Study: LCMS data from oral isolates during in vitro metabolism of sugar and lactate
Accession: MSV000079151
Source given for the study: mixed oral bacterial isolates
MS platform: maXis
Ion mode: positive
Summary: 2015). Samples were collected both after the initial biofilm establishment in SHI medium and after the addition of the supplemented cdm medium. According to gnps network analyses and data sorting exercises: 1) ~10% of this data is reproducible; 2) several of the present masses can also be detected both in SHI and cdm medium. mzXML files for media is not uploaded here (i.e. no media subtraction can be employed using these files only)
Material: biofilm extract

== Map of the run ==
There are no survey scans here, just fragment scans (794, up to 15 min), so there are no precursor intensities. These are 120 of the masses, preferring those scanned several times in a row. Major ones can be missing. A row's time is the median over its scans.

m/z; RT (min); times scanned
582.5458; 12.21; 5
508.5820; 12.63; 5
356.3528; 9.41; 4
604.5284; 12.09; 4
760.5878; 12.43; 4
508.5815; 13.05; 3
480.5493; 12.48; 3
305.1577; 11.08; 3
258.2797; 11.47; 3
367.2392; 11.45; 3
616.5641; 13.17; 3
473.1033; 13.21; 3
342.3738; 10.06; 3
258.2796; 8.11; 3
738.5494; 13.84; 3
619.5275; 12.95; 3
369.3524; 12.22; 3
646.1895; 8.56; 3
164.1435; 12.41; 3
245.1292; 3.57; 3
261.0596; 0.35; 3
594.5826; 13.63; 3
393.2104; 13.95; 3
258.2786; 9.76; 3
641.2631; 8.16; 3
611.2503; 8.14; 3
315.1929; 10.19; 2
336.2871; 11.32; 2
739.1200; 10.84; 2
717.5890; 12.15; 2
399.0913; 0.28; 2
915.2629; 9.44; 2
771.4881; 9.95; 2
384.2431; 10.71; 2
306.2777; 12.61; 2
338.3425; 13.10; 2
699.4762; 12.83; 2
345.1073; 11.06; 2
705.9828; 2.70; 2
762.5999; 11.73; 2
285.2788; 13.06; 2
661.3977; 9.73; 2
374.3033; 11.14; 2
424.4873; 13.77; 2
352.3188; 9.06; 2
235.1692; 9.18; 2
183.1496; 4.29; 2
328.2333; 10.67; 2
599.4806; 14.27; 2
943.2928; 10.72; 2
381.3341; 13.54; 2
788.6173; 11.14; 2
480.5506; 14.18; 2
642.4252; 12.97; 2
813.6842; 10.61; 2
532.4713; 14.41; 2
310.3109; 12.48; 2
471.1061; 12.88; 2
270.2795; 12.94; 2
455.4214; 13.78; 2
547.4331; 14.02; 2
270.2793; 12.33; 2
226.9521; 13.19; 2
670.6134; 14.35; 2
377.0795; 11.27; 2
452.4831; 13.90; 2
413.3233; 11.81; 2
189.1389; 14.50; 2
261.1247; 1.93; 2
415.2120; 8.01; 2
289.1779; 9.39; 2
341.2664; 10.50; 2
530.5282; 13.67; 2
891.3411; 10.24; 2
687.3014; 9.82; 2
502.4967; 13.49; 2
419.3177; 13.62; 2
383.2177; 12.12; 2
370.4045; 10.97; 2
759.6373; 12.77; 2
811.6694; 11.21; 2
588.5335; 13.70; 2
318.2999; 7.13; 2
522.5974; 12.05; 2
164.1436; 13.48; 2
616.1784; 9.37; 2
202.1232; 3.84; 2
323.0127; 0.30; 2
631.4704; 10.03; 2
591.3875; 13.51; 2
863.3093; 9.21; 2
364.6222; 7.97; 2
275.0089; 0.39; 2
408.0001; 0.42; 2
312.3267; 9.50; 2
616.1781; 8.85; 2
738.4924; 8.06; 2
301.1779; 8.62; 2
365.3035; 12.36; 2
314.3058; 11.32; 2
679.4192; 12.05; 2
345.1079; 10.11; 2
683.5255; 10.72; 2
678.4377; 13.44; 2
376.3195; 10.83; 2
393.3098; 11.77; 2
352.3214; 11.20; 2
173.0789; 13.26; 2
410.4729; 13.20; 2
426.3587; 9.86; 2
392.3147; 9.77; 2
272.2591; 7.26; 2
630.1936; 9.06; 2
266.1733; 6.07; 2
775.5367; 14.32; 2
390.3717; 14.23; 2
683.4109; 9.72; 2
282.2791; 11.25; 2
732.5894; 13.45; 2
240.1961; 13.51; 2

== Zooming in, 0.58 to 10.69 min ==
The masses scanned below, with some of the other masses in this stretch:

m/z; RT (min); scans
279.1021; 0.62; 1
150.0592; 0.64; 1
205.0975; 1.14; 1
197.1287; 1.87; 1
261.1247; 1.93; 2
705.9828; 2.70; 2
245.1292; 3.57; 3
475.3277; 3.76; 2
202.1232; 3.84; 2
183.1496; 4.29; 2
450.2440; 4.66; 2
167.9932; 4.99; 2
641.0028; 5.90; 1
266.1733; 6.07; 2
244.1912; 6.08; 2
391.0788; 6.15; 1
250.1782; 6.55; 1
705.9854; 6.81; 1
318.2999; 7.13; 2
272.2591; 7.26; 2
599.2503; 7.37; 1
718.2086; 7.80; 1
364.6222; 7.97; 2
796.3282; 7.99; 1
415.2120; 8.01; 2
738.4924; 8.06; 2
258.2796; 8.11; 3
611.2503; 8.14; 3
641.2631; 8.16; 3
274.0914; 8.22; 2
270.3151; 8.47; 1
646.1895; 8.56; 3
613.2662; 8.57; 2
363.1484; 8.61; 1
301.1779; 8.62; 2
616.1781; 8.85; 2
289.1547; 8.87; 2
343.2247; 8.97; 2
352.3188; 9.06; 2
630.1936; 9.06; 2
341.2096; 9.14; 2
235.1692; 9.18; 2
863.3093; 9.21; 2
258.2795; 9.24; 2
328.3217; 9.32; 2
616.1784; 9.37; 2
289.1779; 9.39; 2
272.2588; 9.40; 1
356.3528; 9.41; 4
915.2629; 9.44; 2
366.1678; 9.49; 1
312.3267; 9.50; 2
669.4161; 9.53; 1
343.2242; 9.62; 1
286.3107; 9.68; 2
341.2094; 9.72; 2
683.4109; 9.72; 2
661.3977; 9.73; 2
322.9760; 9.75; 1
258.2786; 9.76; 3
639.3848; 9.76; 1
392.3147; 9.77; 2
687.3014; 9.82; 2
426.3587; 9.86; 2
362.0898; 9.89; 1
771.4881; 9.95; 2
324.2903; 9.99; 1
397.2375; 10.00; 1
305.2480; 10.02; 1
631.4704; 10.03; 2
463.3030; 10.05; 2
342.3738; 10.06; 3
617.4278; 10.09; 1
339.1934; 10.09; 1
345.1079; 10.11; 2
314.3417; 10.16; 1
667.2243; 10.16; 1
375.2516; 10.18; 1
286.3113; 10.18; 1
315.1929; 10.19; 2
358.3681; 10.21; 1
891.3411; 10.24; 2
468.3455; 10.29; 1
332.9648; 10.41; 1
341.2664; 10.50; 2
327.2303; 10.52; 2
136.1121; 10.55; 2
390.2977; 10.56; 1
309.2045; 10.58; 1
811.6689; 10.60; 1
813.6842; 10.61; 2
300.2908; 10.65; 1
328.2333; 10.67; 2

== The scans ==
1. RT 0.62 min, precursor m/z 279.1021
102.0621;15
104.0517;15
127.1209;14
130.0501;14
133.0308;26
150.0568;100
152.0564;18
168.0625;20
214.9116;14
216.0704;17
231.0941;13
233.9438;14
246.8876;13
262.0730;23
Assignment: [M+H]+ of C10H18N2O5S; a weak lead is gamma-Glutamylmethionine, CSCCC(NC(=O)CCC(N)C(=O)O)C(=O)O or something close to it. A better scan would help confirm this.
Peak formulas, by exact mass:
262.0730: C10H16NO5S+ (NH3 lost)
216.0704: C9H14NO3S+ (CH5NO2 lost)
152.0564: C4H10NO5+
150.0568: C5H12NO2S+
133.0308: C5H9O2S+
130.0501: C5H8NO3+
127.1209: C7H15N2+
104.0517: C4H10NS+
Ranked candidates for C10H18N2O5S [M+H]+:
gamma-Glutamylmethionine, CSCCC(NC(=O)CCC(N)C(=O)O)C(=O)O 35%
CCOC(=O)C(CS)NC(=O)CCC(N)C(=O)O 5%
not listed 60%

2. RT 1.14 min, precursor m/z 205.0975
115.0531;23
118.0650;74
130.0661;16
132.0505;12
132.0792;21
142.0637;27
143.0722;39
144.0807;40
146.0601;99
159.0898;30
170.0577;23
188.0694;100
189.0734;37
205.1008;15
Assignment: [M+H]+ of C11H12N2O2. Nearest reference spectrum Tryptophan, NC(Cc1c[nH]c2ccccc12)C(=O)O; the fit is partial, so an isomer is as likely.
Peak formulas, by exact mass:
188.0694: C11H10NO2+ (NH3 lost)
170.0577: C11H8NO+ (H2O + NH3 lost)
159.0898: C10H11N2+ (CH2O2 lost)
146.0601: C9H8NO+ (C2H5NO lost)
144.0807: C10H10N+ (CH3NO2 lost)
142.0637: C10H8N+ (CH5NO2 lost)
132.0792: C9H10N+ (C2H3NO2 lost)
130.0661: C9H8N+ (C2H5NO2 lost)
118.0650: C8H8N+ (C3H5NO2 lost)
115.0531: C9H7+ (C2H6N2O2 lost)

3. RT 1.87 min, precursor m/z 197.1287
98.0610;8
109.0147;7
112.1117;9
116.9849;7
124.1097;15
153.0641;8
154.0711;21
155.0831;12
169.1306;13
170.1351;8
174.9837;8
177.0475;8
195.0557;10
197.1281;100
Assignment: Tentative composition C10H17N2O2+.

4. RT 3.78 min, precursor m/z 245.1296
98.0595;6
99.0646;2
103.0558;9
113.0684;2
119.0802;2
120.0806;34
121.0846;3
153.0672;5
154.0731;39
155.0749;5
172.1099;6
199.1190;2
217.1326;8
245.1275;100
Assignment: The ion is C14H17N2O2+. Likely class: Carboxylic acids and derivatives.
Peak formulas, by exact mass:
245.1275: precursor
217.1326: C13H17N2O+ (CO lost)
172.1099: C12H14N+ (C2H3NO2 lost)
153.0672: C7H9N2O2+ (C7H8 lost)
120.0806: C8H10N+
119.0802: C4H11N2O2+
103.0558: C8H7+
98.0595: C5H8NO+

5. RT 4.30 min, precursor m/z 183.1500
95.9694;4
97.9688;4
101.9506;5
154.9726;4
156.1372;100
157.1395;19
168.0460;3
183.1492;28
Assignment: The ion is C10H19N2O+. A better scan would help confirm this.
Peak formulas, by exact mass:
183.1492: precursor
156.1372: C9H18NO+ (HCN lost)

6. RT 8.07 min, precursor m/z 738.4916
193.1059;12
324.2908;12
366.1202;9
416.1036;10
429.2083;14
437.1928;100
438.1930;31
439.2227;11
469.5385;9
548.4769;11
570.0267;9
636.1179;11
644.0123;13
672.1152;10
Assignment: Tentative formulas, best first: C51H64NO3+, score 0.11.

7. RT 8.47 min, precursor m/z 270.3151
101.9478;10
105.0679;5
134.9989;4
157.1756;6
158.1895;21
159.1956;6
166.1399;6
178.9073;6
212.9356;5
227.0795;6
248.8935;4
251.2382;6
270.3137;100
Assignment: Tentative composition C18H40N+. A better scan would help confirm this.

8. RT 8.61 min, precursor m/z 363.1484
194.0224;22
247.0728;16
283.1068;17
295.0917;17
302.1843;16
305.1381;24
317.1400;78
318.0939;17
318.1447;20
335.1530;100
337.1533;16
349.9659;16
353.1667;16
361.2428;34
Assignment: Losses from the precursor: CO to 335.1530, CH2O2 to 317.1400.

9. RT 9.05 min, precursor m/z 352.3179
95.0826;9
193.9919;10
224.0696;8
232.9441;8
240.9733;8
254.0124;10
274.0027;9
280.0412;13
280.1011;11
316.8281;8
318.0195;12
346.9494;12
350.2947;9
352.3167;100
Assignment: Tentative composition C20H43NNaO2+. This ion alone may not settle the call.

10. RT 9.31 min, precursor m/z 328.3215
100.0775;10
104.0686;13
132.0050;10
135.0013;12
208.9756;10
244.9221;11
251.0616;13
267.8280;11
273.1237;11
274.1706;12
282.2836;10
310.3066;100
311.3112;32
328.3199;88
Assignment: The ion is C20H42NO2+.
Peak formulas, by exact mass:
328.3199: precursor
310.3066: C20H40NO+ (H2O lost)
104.0686: C4H10NO2+
Ranked candidates for C20H41NO2 [M+H]+:
2-aminoicosanoic acid, CCCCCCCCCCCCCCCCCCC(N)C(=O)O 10%
not listed 90%

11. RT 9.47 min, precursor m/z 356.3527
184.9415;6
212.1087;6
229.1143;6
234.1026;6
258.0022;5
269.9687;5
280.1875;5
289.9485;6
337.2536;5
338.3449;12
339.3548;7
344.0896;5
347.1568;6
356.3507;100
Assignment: Tentative composition C22H46NO2+. A better scan would help confirm this.

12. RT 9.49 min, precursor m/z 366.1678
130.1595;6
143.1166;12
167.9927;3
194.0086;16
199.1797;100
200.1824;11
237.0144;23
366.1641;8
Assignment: C18H28N3OS2+; most likely C18H27N3OS2 as [M+H]+. No structure assigned. Likely class: Benzothiazoles.
Peak formulas, by exact mass:
366.1641: precursor
237.0144: C10H9N2OS2+
199.1797: C11H23N2O+
194.0086: C9H8NS2+
143.1166: C7H15N2O+
130.1595: C8H20N+

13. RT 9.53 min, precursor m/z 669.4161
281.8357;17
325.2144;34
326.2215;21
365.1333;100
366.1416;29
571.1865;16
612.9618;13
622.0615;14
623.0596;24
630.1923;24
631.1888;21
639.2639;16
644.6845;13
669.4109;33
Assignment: Tentative composition C34H62NaO11+. This ion alone may not settle the call.

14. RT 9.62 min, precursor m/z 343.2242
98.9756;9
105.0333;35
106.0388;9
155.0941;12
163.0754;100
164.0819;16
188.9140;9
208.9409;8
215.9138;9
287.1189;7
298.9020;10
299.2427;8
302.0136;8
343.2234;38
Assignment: [M+Na]+ of C20H32O3; best candidate, uncertain: Grindelic acid, CC1=CCC2C(C)(C)CCCC2(C)C12CCC(C)(CC(=O)O)O2. A better scan would help confirm this.
Peak formulas, by exact mass:
343.2234: precursor
163.0754: C10H11O2+
105.0333: C7H5O+
Ranked candidates for C20H32O3 [M+Na]+:
Grindelic acid, CC1=CCC2C(C)(C)CCCC2(C)C12CCC(C)(CC(=O)O)O2 56%
not listed 44%

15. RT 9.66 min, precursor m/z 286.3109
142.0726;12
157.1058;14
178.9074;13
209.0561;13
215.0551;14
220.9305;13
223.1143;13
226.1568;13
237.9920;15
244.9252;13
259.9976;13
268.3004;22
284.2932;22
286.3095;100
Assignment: Tentative composition C18H40NO+. Much of the strong signal is not assigned to this ion.

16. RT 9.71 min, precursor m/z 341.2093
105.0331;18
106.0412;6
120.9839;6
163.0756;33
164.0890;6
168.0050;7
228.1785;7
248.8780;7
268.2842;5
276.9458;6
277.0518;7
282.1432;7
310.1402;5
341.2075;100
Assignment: Tentative composition C22H29O3+. A better scan would help confirm this.

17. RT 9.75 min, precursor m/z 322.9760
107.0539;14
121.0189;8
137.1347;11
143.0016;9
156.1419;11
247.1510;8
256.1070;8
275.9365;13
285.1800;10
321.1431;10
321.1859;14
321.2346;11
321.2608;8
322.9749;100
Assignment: Tentative composition C14H8N2NaS3+. This ion alone may not settle the call.

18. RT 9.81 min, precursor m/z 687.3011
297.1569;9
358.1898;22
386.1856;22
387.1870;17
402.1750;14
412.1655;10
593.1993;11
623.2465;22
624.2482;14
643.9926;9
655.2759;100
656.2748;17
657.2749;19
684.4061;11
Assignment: Losses from the precursor: CH4O to 655.2759.

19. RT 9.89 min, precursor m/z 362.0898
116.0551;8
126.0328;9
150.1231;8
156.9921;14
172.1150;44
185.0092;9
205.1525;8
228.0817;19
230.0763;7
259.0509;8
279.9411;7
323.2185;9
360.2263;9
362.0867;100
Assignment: Tentative formulas, best first: C12H21NNaO8S+, score 0.11.

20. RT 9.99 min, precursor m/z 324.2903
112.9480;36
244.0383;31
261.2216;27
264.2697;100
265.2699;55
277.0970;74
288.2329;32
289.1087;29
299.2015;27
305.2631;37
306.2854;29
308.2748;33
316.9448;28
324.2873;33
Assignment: Tentative composition C20H38NO2+. Much of the strong signal is not assigned to this ion.

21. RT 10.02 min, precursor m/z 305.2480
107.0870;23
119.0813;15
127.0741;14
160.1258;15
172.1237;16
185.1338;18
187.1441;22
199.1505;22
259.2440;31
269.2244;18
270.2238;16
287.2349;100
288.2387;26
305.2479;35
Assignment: The ion is C20H33O2+. Much of the strong signal is not assigned to this ion.

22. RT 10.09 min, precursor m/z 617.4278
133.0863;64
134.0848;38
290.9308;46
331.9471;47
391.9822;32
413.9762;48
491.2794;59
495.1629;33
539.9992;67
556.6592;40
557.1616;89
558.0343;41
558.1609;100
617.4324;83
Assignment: Tentative composition C33H61O10+. Much of the strong signal is not assigned to this ion.

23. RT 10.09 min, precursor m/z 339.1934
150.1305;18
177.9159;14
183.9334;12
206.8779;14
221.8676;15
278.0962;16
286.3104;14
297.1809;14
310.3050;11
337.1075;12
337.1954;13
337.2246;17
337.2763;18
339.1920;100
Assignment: Losses from the precursor: C2H2O to 297.1809.

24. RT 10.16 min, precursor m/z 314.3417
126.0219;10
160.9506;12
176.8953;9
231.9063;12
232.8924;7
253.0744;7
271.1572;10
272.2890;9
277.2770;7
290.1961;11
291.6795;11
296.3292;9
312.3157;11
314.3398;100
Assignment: Tentative composition C20H44NO+. A better scan would help confirm this.

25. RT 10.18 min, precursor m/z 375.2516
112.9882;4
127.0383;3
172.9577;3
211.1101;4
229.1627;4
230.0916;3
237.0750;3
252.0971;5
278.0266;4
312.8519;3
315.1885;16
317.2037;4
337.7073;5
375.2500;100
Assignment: Not annotated.

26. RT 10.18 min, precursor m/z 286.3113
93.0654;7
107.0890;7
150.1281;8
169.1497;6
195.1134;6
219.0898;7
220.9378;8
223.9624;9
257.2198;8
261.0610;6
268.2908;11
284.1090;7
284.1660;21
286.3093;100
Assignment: Tentative composition C18H40NO+. A better scan would help confirm this.

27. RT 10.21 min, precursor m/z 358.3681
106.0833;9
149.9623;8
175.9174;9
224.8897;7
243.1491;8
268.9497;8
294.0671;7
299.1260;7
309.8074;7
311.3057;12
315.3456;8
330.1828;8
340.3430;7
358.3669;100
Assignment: Tentative composition C22H48NO2+. A better scan would help confirm this.

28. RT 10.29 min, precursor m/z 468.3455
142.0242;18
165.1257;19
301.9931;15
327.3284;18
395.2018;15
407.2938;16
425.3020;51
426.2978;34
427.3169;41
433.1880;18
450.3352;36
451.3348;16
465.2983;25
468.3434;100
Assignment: The ion is C23H51NO6P+. A better scan would help confirm this.

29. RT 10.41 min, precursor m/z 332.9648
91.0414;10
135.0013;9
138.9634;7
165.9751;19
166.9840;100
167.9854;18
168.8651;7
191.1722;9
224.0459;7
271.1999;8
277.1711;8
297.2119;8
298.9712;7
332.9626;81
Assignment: Reads as inorganic or metal-containing ion. A better scan would help confirm this.

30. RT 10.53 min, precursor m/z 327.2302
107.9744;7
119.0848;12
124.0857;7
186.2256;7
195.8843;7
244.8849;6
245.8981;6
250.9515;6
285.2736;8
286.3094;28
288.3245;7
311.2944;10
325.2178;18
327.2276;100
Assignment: The ion is C20H32NaO2+. This ion alone may not settle the call.

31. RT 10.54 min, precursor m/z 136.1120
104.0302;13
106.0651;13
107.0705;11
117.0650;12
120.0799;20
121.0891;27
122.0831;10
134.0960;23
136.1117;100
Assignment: The ion is C9H14N+.

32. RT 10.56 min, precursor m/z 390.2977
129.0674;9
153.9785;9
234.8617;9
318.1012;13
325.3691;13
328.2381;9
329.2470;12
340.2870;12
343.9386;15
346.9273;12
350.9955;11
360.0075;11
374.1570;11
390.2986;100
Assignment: Tentative composition C22H41NNaO3+. This ion alone may not settle the call.

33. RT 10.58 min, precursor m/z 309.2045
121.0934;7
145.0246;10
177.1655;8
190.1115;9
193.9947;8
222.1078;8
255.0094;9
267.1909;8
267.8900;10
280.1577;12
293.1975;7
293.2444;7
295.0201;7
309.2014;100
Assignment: Tentative composition C16H30NaO4+. A better scan would help confirm this.

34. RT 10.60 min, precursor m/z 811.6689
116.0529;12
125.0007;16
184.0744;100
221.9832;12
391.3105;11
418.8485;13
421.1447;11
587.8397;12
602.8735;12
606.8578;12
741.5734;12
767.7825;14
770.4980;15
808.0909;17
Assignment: sphingomyelin; SM 42:3;O2; C47H91N2O6P; [M+H]+.
Peak formulas, by exact mass:
125.0007: C2H6O4P+

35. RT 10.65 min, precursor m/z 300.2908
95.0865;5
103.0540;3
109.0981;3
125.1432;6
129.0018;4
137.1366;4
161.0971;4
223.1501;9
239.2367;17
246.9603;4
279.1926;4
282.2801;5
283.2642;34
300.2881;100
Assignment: [M+H]+ of C18H37NO2; a weak lead is Palmitoylethanolamide, CCCCCCCCCCCCCCCC(=O)NCCO or something close to it.
Peak formulas, by exact mass:
300.2881: precursor
283.2642: C18H35O2+ (NH3 lost)
282.2801: C18H36NO+ (H2O lost)
239.2367: C16H31O+ (C2H7NO lost)
95.0865: C7H11+

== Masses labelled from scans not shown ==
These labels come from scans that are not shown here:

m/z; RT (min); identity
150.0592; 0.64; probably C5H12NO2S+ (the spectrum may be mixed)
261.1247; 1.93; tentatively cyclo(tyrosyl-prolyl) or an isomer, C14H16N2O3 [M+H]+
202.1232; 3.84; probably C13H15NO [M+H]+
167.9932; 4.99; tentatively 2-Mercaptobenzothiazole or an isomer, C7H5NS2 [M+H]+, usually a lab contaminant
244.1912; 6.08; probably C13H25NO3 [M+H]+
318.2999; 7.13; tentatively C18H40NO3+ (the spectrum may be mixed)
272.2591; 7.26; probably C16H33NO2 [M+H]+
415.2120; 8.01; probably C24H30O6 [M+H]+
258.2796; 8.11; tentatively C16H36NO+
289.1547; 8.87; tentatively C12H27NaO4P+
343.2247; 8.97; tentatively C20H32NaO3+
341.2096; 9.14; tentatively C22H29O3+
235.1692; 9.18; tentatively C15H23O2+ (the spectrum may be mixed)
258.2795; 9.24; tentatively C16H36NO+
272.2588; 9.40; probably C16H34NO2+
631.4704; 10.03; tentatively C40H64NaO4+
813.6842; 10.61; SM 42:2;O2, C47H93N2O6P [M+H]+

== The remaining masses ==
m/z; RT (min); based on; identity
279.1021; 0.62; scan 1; tentatively gamma-Glutamylmethionine or an isomer, C10H18N2O5S [M+H]+
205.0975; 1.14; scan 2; tentatively Tryptophan or an isomer, C11H12N2O2 [M+H]+
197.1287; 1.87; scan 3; tentatively C10H17N2O2+
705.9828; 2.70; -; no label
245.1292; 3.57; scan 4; C14H17N2O2+
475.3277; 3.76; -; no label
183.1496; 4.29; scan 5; probably C10H19N2O+
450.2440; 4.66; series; likely a PEG-type polymer or detergent, one of a series with steps of C2H4O
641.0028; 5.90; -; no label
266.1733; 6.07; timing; probably [M+Na]+ of the molecule that gives 244.1912 (C13H25NO3)
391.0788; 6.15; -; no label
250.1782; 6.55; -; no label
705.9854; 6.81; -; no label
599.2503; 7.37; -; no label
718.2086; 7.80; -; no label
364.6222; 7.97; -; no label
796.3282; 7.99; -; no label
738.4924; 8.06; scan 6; no label
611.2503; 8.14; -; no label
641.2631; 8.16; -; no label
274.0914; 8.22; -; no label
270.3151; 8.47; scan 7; tentatively C18H40N+
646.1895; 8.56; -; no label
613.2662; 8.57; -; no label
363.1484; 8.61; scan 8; no label
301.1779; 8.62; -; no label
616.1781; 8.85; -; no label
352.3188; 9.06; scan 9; tentatively C20H43NNaO2+
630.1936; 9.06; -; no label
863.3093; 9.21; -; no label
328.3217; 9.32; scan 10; C20H42NO2+
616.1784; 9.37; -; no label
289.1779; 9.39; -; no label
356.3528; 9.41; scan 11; tentatively C22H46NO2+
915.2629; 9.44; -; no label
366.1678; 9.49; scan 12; probably C18H27N3OS2 [M+H]+
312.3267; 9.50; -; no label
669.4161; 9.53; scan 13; tentatively C34H62NaO11+
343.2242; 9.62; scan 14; tentatively Grindelic acid, C20H32O3 [M+Na]+
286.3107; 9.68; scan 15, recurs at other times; tentatively C18H40NO+ (the spectrum may be mixed) (perhaps background, or a peak's tail)
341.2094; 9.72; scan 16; tentatively C22H29O3+
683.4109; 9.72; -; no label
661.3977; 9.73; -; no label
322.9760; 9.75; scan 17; tentatively C14H8N2NaS3+
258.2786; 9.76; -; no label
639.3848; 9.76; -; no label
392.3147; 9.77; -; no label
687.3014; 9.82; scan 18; no label
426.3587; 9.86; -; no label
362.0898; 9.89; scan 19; no label
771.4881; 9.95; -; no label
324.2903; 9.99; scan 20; tentatively C20H38NO2+ (the spectrum may be mixed)
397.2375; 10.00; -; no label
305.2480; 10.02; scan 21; probably C20H33O2+ (the spectrum may be mixed)
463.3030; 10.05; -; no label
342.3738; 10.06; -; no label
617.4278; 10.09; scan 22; tentatively C33H61O10+ (the spectrum may be mixed)
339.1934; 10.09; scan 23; no label
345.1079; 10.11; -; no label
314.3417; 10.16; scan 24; tentatively C20H44NO+
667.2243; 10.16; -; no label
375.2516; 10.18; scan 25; no label
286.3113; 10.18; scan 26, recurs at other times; tentatively C18H40NO+ (perhaps background, or a peak's tail)
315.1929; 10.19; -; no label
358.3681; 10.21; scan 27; tentatively C22H48NO2+
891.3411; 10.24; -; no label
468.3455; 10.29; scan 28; probably C23H51NO6P+
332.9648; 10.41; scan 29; probably an inorganic or metal-containing ion
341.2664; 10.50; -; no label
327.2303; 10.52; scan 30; probably C20H32NaO2+
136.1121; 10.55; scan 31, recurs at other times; probably C9H14N+ (perhaps background, or a peak's tail)
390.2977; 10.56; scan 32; tentatively C22H41NNaO3+
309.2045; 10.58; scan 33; tentatively C16H30NaO4+
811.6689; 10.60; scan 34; SM 42:3;O2, C47H91N2O6P [M+H]+
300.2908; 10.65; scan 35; tentatively Palmitoylethanolamide or an isomer, C18H37NO2 [M+H]+
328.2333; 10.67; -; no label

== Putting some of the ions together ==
- At 6.08 min, 2 masses probably come from one molecule, C13H25NO3: 244.1912 [M+H]+ and 266.1733 [M+Na]+.